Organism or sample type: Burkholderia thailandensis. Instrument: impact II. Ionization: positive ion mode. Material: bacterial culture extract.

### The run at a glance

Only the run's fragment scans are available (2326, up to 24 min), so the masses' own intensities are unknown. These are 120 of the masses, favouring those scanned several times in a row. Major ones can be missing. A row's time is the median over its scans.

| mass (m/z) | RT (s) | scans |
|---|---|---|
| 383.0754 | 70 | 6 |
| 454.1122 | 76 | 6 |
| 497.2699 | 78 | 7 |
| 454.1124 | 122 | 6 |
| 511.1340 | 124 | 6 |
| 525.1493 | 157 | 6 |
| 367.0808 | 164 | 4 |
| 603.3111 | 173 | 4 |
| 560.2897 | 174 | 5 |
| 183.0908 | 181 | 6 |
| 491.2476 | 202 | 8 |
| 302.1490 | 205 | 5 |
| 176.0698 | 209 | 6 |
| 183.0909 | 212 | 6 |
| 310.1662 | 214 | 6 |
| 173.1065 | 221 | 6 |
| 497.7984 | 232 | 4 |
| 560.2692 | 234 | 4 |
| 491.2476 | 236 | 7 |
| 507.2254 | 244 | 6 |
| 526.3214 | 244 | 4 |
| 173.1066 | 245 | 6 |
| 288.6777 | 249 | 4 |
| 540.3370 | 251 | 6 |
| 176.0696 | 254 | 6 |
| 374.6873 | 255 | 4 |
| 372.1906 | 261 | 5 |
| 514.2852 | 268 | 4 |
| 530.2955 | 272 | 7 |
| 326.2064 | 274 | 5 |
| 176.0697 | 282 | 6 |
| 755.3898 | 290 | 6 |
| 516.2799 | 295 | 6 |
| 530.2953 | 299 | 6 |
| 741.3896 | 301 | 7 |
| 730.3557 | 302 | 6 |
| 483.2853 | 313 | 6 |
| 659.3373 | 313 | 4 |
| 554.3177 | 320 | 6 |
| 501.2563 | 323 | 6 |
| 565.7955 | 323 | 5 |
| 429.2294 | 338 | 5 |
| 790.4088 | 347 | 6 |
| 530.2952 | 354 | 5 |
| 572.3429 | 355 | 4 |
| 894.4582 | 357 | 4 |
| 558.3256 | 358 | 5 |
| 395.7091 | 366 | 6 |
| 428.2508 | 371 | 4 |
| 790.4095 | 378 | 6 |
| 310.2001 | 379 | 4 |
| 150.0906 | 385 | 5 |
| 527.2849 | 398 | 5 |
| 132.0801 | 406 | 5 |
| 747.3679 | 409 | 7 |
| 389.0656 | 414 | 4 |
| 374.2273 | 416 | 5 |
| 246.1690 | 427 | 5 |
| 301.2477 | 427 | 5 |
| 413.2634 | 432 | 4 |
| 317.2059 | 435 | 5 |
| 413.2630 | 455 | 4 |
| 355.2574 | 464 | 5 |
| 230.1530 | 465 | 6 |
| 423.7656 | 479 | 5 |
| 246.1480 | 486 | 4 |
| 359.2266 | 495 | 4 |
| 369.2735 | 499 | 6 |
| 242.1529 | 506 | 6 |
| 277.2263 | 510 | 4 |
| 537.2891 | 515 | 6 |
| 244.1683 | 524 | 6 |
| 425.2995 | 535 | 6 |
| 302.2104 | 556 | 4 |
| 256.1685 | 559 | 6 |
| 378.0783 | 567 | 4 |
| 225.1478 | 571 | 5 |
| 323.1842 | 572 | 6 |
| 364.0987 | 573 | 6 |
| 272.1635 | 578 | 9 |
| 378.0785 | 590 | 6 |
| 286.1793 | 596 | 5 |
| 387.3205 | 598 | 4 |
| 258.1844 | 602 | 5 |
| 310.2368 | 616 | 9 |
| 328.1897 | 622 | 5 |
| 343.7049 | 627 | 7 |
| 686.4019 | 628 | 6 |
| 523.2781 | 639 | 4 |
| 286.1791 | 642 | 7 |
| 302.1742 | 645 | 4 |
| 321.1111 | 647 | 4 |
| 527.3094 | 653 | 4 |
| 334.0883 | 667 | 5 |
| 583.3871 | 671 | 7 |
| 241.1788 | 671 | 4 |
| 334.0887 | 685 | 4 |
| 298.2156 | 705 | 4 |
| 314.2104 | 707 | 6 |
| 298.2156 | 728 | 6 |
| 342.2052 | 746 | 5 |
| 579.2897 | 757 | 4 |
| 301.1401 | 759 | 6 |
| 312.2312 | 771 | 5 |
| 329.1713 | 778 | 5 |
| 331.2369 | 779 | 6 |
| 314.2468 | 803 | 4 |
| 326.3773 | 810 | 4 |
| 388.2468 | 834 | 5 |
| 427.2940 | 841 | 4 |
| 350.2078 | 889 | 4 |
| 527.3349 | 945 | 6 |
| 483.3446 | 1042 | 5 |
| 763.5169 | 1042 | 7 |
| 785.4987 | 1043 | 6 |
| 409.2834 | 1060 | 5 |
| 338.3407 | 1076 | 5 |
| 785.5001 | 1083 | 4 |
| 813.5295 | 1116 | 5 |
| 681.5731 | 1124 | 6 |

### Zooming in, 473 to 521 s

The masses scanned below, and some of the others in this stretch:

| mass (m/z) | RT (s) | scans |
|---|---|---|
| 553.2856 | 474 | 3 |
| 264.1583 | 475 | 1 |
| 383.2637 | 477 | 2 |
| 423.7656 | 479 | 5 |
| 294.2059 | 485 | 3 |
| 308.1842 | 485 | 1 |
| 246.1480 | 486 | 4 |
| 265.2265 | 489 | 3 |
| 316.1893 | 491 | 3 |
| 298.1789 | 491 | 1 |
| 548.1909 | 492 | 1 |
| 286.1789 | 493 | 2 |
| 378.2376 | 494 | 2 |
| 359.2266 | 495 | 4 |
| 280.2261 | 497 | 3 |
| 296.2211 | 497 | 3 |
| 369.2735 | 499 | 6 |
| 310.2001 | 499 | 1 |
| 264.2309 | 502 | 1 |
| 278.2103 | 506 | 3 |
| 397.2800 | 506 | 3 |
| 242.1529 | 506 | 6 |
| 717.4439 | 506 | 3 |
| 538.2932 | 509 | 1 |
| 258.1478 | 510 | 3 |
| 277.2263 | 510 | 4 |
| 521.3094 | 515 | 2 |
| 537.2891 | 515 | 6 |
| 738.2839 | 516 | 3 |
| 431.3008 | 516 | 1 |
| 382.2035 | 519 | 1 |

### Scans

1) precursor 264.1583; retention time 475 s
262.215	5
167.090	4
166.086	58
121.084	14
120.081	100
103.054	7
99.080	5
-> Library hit: Phe-C6:0; C15H21NO3; [M+H]+; CCCCCC(=O)NC(Cc1ccccc1)C(=O)O.
Annotated peaks:
- m/z 99.080 C6H11O+ from *C(=O)CCCCC
- m/z 103.054 C8H7+
- m/z 120.081 C8H10N+ phenylalanine immonium
- m/z 166.086 C9H12NO2+ from *NC(Cc1ccccc1)C(=O)O

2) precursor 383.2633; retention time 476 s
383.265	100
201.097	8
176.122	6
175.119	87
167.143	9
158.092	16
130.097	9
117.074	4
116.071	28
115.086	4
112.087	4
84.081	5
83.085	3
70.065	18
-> Likely formula C19H34N4O4 ([M+H]+, ion C19H35N4O4+).
Annotated peaks:
- m/z 70.065 C4H8N+
- m/z 84.081 C5H10N+
- m/z 112.087 C5H10N3+
- m/z 115.086 C5H11N2O+
- m/z 116.071 C5H10NO2+
- m/z 130.097 C5H12N3O+
- m/z 158.092 C6H12N3O2+
- m/z 167.143 C11H19O+
- m/z 175.119 C6H15N4O2+
- m/z 201.097 C7H13N4O3+
- m/z 383.265 C19H35N4O4+ (precursor)

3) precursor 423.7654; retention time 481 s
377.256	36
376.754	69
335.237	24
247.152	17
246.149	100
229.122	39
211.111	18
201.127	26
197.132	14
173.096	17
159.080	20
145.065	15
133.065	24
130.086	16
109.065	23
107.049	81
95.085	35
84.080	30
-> Small ions: 130.086 C6H12NO2+, 109.065 C7H9O+, 107.049 C7H7O+, 95.085 C7H11+, 84.080 C5H10N+. Often a marker: 84.080 (lysine or pipecolate immonium); isomers are possible. Formula: undetermined. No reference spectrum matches.

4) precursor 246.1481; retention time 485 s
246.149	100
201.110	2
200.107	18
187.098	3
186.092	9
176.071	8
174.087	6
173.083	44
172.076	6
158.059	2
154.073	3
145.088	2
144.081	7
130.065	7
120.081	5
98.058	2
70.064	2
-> Likely formula C15H19NO2 ([M+H]+, ion C15H20NO2+).
Annotated peaks:
- m/z 120.081 C8H10N+
- m/z 130.065 C9H8N+
- m/z 144.081 C10H10N+
- m/z 158.059 C10H8NO+ (loss of C5H12O)
- m/z 172.076 C11H10NO+ (loss of C4H10O)
- m/z 173.083 C11H11NO+•
- m/z 176.071 C10H10NO2+ (loss of C5H10)
- m/z 186.092 C12H12NO+ (loss of C3H8O)
- m/z 200.107 C13H14NO+ (loss of C2H6O)
- m/z 246.149 C15H20NO2+ (precursor)

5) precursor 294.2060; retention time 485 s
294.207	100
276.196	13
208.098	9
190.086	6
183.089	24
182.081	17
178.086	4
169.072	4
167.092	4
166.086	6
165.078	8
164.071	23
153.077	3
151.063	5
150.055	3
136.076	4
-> Likely formula C17H27NO3 ([M+H]+, ion C17H28NO3+).
Annotated peaks:
- m/z 136.076 C8H10NO+
- m/z 150.055 C8H8NO2+
- m/z 151.063 C8H9NO2+•
- m/z 164.071 C9H10NO2+
- m/z 165.078 C9H11NO2+•
- m/z 166.086 C9H12NO2+
- m/z 169.072 C8H11NO3+•
- m/z 178.086 C10H12NO2+
- m/z 182.081 C9H12NO3+
- m/z 183.089 C9H13NO3+•
- m/z 208.098 C11H14NO3+ (loss of C6H14)
- m/z 276.196 C17H26NO2+ (loss of H2O)
- m/z 294.207 C17H28NO3+ (precursor)

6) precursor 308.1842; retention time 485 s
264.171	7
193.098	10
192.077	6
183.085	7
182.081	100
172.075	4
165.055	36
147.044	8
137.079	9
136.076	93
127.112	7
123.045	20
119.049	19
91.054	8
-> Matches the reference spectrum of Tyr-C8:0. Formula C17H25NO4, ion [M+H]+, structure CCCCCCCC(=O)NC(Cc1ccc(O)cc1)C(=O)O. A positional isomer or stereoisomer could give the same spectrum.
Annotated peaks:
- m/z 91.054 C7H7+ benzyl/tropylium
- m/z 119.049 C8H7O+
- m/z 123.045 C7H7O2+
- m/z 127.112 C8H15O+ from *C(=O)CCCCCCC
- m/z 136.076 C8H10NO+ tyrosine immonium
- m/z 147.044 C9H7O2+
- m/z 165.055 C9H9O3+ from *C(Cc1ccc(O)cc1)C(=O)O
- m/z 182.081 C9H12NO3+ from *NC(Cc1ccc(O)cc1)C(=O)O

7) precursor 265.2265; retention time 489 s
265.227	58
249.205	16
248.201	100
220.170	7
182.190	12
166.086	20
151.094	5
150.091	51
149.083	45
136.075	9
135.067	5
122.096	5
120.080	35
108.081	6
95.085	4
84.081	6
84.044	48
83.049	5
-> C16H29N2O+ fits the precursor's mass; [M+H]+ of C16H28N2O. Structure not assigned.
Annotated peaks:
- m/z 83.049 C5H7O+
- m/z 84.044 C4H6NO+
- m/z 84.081 C5H10N+
- m/z 95.085 C7H11+
- m/z 108.081 C7H10N+
- m/z 120.080 C8H10N+
- m/z 122.096 C8H12N+
- m/z 136.075 C8H10NO+
- m/z 149.083 C9H11NO+•
- m/z 150.091 C9H12NO+
- m/z 182.190 C12H24N+ (loss of C4H5NO)
- m/z 220.170 C14H22NO+ (loss of C2H7N)
- m/z 248.201 C16H26NO+ (loss of NH3)
- m/z 265.227 C16H29N2O+ (precursor)

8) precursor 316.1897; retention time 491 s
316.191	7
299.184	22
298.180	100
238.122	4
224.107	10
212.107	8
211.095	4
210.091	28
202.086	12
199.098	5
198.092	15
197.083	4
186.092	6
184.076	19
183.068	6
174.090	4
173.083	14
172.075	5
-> Likely formula C19H25NO3 ([M+H]+, ion C19H26NO3+).
Annotated peaks:
- m/z 172.075 C11H10NO+
- m/z 173.083 C11H11NO+•
- m/z 184.076 C12H10NO+
- m/z 186.092 C12H12NO+
- m/z 198.092 C13H12NO+
- m/z 202.086 C12H12NO2+
- m/z 212.107 C14H14NO+
- m/z 298.180 C19H24NO2+ (loss of H2O)
- m/z 316.191 C19H26NO3+ (precursor)

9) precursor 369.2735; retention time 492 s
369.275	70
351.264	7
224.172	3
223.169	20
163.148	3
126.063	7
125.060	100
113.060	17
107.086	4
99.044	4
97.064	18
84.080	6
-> Likely formula C20H36N2O4 ([M+H]+, ion C20H37N2O4+).
Annotated peaks:
- m/z 84.080 C5H10N+
- m/z 97.064 C6H9O+
- m/z 113.060 C6H9O2+
- m/z 125.060 C7H9O2+
- m/z 223.169 C14H23O2+
- m/z 351.264 C20H35N2O3+ (loss of H2O)
- m/z 369.275 C20H37N2O4+ (precursor)

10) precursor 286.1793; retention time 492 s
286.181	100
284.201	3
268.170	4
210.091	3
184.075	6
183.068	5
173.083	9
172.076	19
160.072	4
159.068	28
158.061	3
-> Likely formula C18H23NO2 ([M+H]+, ion C18H24NO2+). Likely class: Quinolines and derivatives.
Candidates for C18H23NO2 [M+H]+, with the chance of each:
- CCCCCCC(=O)CCc1cc(=O)c2ccccc2[nH]1 (in silico) (15%)
- 3-methyl-2-octanoyl-1H-quinolin-4-one, CCCCCCCC(=O)c1[nH]c2ccccc2c(=O)c1C (6%)
- CC(=O)CCCCCCCc1cc(=O)c2ccccc2[nH]1 (3%)
- none of these (76%)
Annotated peaks:
- m/z 158.061 C10H8NO+
- m/z 159.068 C10H9NO+•
- m/z 172.076 C11H10NO+
- m/z 173.083 C11H11NO+•
- m/z 183.068 C12H9NO+•
- m/z 184.075 C12H10NO+
- m/z 286.181 C18H24NO2+ (precursor)

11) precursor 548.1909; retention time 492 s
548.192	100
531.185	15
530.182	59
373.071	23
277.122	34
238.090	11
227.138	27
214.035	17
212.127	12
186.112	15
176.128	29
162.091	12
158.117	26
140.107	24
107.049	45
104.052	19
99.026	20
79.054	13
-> Likely formula C23H37N3O6S3 ([M+H]+, ion C23H38N3O6S3+). Likely class: Peptidomimetics.
Annotated peaks:
- m/z 79.054 C6H7+
- m/z 99.026 C5H7S+
- m/z 104.052 C4H10NS+
- m/z 107.049 C7H7O+
- m/z 140.107 C8H14NO+
- m/z 158.117 C8H16NO2+
- m/z 162.091 C10H12NO+
- m/z 176.128 C8H18NO3+
- m/z 186.112 C9H16NO3+
- m/z 212.127 C11H18NO3+
- m/z 214.035 C9H12NOS2+
- m/z 227.138 C11H19N2O3+
- m/z 238.090 C12H16NO2S+
- m/z 373.071 C15H21N2O3S3+
- m/z 548.192 C23H38N3O6S3+ (precursor)

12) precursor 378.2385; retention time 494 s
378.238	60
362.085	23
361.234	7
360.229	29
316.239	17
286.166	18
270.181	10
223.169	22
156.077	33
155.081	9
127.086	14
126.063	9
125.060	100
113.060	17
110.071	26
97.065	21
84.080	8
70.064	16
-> The ion is C20H32N3O4+.
Annotated peaks:
- m/z 70.064 C4H8N+
- m/z 84.080 C5H10N+
- m/z 97.065 C6H9O+
- m/z 110.071 C5H8N3+
- m/z 113.060 C6H9O2+
- m/z 125.060 C7H9O2+
- m/z 127.086 C6H11N2O+
- m/z 155.081 C7H11N2O2+
- m/z 156.077 C6H10N3O2+
- m/z 223.169 C14H23O2+
- m/z 270.181 C13H24N3O3+
- m/z 360.229 C20H30N3O3+ (loss of H2O)
- m/z 378.238 C20H32N3O4+ (precursor)

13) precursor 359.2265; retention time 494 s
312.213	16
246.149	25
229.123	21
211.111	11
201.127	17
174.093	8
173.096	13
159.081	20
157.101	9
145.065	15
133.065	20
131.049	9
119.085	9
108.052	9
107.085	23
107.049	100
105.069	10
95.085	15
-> Small ions: 157.101 C12H13+, 119.085 C9H11+, 107.085 C8H11+, 107.049 C7H7O+, 105.069 C8H9+, 95.085 C7H11+. Formula: undetermined. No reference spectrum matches.

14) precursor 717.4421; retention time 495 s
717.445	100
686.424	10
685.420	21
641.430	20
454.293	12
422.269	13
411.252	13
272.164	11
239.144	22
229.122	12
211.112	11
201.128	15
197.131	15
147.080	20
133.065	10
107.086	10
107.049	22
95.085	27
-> Small ions: 107.086 C8H11+, 107.049 C7H7O+, 95.085 C7H11+. Formula: undetermined. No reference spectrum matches.

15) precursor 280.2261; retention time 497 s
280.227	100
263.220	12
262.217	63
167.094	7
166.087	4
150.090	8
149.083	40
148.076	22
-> Likely formula C17H29NO2 ([M+H]+, ion C17H30NO2+).
Annotated peaks:
- m/z 148.076 C9H10NO+
- m/z 149.083 C9H11NO+•
- m/z 166.087 C9H12NO2+
- m/z 167.094 C9H13NO2+•
- m/z 262.217 C17H28NO+ (loss of H2O)
- m/z 280.227 C17H30NO2+ (precursor)

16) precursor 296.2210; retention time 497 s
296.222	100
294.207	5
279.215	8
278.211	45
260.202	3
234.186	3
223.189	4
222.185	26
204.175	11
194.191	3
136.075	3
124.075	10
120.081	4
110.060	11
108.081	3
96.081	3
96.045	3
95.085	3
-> The ion is C17H30NO3+.
Annotated peaks:
- m/z 95.085 C7H11+
- m/z 96.045 C5H6NO+
- m/z 96.081 C6H10N+
- m/z 108.081 C7H10N+
- m/z 110.060 C6H8NO+
- m/z 120.081 C8H10N+
- m/z 124.075 C7H10NO+
- m/z 136.075 C8H10NO+
- m/z 194.191 C13H24N+
- m/z 204.175 C14H22N+ (loss of C3H8O3)
- m/z 222.185 C14H24NO+ (loss of C3H6O2)
- m/z 234.186 C15H24NO+ (loss of C2H6O2)
- m/z 278.211 C17H28NO2+ (loss of H2O)
- m/z 296.222 C17H30NO3+ (precursor)

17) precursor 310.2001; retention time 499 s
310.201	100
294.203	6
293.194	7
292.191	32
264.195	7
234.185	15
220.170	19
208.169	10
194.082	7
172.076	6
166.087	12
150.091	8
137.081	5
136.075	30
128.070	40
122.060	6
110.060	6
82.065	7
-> The ion is C17H28NO4+.
Annotated peaks:
- m/z 82.065 C5H8N+
- m/z 110.060 C6H8NO+
- m/z 122.060 C7H8NO+
- m/z 128.070 C6H10NO2+
- m/z 136.075 C8H10NO+
- m/z 150.091 C9H12NO+
- m/z 166.087 C9H12NO2+
- m/z 194.082 C10H12NO3+
- m/z 208.169 C13H22NO+
- m/z 220.170 C14H22NO+ (loss of C3H6O3)
- m/z 234.185 C15H24NO+ (loss of C2H4O3)
- m/z 264.195 C16H26NO2+ (loss of CH2O2)
- m/z 292.191 C17H26NO3+ (loss of H2O)
- m/z 310.201 C17H28NO4+ (precursor)

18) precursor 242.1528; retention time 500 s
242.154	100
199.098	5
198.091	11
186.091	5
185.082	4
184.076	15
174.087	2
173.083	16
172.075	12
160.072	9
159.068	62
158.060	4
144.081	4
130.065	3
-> The ion is C16H20NO+. Likely class: Quinolines and derivatives.
Annotated peaks:
- m/z 130.065 C9H8N+
- m/z 144.081 C10H10N+ (loss of C6H10O)
- m/z 158.060 C10H8NO+ (loss of C6H12)
- m/z 159.068 C10H9NO+•
- m/z 172.075 C11H10NO+ (loss of C5H10)
- m/z 173.083 C11H11NO+•
- m/z 184.076 C12H10NO+ (loss of C4H10)
- m/z 186.091 C12H12NO+ (loss of C4H8)
- m/z 198.091 C13H12NO+ (loss of C3H8)
- m/z 242.154 C16H20NO+ (precursor)

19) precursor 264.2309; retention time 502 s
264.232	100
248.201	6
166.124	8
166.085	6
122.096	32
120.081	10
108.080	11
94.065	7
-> The ion is C17H30NO+.
Annotated peaks:
- m/z 94.065 C6H8N+
- m/z 108.080 C7H10N+
- m/z 120.081 C8H10N+
- m/z 122.096 C8H12N+
- m/z 248.201 C16H26NO+ (loss of CH4)
- m/z 264.232 C17H30NO+ (precursor)

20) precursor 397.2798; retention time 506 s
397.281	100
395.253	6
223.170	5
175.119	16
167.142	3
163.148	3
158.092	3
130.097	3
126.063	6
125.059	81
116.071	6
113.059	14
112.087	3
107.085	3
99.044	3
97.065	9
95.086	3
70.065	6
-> Small ions: 125.059 C7H9O2+, 116.071 C5H10NO2+, 113.059 C6H9O2+, 97.065 C6H9O+, 70.065 C4H8N+. Formula: undetermined. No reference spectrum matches.

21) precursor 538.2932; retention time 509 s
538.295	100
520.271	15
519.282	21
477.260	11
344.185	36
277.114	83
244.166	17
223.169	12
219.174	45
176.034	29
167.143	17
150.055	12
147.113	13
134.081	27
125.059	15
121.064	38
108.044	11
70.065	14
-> Small ions: 167.143 C11H19O+, 147.113 C6H15N2O2+, 134.081 C5H12NO3+, 125.059 C7H9O2+, 121.064 C8H9O+, 70.065 C4H8N+. Often a marker: 70.065 (proline immonium); isomers are possible. Formula: undetermined. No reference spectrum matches.

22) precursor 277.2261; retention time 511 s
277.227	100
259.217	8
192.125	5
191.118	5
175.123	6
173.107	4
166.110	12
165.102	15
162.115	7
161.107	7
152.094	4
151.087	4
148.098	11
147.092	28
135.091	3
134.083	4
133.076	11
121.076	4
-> The ion is C17H29N2O+.
Annotated peaks:
- m/z 121.076 C7H9N2+
- m/z 133.076 C8H9N2+
- m/z 134.083 C8H10N2+•
- m/z 135.091 C8H11N2+
- m/z 147.092 C9H11N2+
- m/z 148.098 C9H12N2+•
- m/z 151.087 C8H11N2O+
- m/z 152.094 C8H12N2O+•
- m/z 161.107 C10H13N2+
- m/z 162.115 C10H14N2+•
- m/z 165.102 C9H13N2O+
- m/z 166.110 C9H14N2O+•
- m/z 175.123 C11H15N2+
- m/z 191.118 C11H15N2O+ (loss of C6H14)
- m/z 192.125 C11H16N2O+•
- m/z 259.217 C17H27N2+ (loss of H2O)
- m/z 277.227 C17H29N2O+ (precursor)

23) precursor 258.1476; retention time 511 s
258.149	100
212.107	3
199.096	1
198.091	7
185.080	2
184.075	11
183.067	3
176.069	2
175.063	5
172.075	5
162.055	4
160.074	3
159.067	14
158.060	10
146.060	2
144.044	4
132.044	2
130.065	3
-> Best formula C16H19NO2 as [M+H]+; not identified further.
Annotated peaks:
- m/z 130.065 C9H8N+
- m/z 132.044 C8H6NO+
- m/z 144.044 C9H6NO+
- m/z 146.060 C9H8NO+
- m/z 158.060 C10H8NO+
- m/z 159.067 C10H9NO+•
- m/z 162.055 C9H8NO2+ (loss of C7H12)
- m/z 172.075 C11H10NO+ (loss of C5H10O)
- m/z 175.063 C10H9NO2+•
- m/z 183.067 C12H9NO+•
- m/z 184.075 C12H10NO+ (loss of C4H10O)
- m/z 198.091 C13H12NO+ (loss of C3H8O)
- m/z 212.107 C14H14NO+ (loss of C2H6O)
- m/z 258.149 C16H20NO2+ (precursor)

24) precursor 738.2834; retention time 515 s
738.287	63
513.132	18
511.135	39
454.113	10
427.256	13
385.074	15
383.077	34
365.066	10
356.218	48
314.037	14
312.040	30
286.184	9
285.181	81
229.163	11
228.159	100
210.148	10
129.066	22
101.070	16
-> Small ions: 129.066 C5H9N2O2+. Formula: undetermined. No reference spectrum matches.

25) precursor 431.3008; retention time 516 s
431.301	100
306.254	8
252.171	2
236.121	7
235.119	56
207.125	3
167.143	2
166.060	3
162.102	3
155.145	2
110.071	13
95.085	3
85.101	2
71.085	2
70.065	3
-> Small ions: 162.102 C9H12N3+, 110.071 C5H8N3+, 95.085 C7H11+, 70.065 C4H8N+. Often a marker: 110.071 (histidine immonium); isomers are possible. Formula: undetermined. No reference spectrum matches.

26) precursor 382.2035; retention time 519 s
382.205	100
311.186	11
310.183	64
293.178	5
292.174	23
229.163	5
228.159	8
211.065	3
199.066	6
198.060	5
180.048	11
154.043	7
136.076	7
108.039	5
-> Ranked ion formulas (unconfirmed): C20H32NO4S+, score 0.15. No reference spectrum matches.

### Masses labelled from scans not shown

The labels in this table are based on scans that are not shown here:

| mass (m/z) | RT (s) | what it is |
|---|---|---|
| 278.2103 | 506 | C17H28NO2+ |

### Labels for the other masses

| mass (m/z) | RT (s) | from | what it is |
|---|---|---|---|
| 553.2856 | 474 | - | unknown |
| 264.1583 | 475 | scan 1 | putatively Phe-C6:0, C15H21NO3 [M+H]+ |
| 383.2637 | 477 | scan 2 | probably C19H34N4O4 [M+H]+ |
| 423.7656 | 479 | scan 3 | unknown |
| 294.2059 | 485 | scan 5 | probably C17H27NO3 [M+H]+ |
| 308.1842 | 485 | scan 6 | putatively Tyr-C8:0, C17H25NO4 [M+H]+ |
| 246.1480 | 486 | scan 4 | probably C15H19NO2 [M+H]+ |
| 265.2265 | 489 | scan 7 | probably C16H28N2O [M+H]+ |
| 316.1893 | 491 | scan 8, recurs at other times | probably C19H25NO3 [M+H]+ (perhaps background, or a peak's tail) |
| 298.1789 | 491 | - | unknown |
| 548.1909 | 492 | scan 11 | probably C23H37N3O6S3 [M+H]+ |
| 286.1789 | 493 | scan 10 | probably C18H23NO2 [M+H]+ |
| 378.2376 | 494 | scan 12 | C20H32N3O4+ |
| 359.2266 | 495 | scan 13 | unknown |
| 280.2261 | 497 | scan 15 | probably C17H29NO2 [M+H]+ |
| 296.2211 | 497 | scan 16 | C17H30NO3+ |
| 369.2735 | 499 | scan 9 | probably C20H36N2O4 [M+H]+ |
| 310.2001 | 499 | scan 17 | C17H28NO4+ |
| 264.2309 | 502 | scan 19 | C17H30NO+ |
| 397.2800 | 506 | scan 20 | unknown |
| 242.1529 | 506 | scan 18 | C16H20NO+ |
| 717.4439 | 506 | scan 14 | unknown |
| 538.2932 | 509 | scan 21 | unknown |
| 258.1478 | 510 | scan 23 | probably C16H19NO2 [M+H]+ |
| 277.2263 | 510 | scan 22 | C17H29N2O+ |
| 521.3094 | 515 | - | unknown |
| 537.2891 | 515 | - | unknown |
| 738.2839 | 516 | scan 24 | unknown |
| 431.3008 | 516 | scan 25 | unknown |
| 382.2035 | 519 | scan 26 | unknown |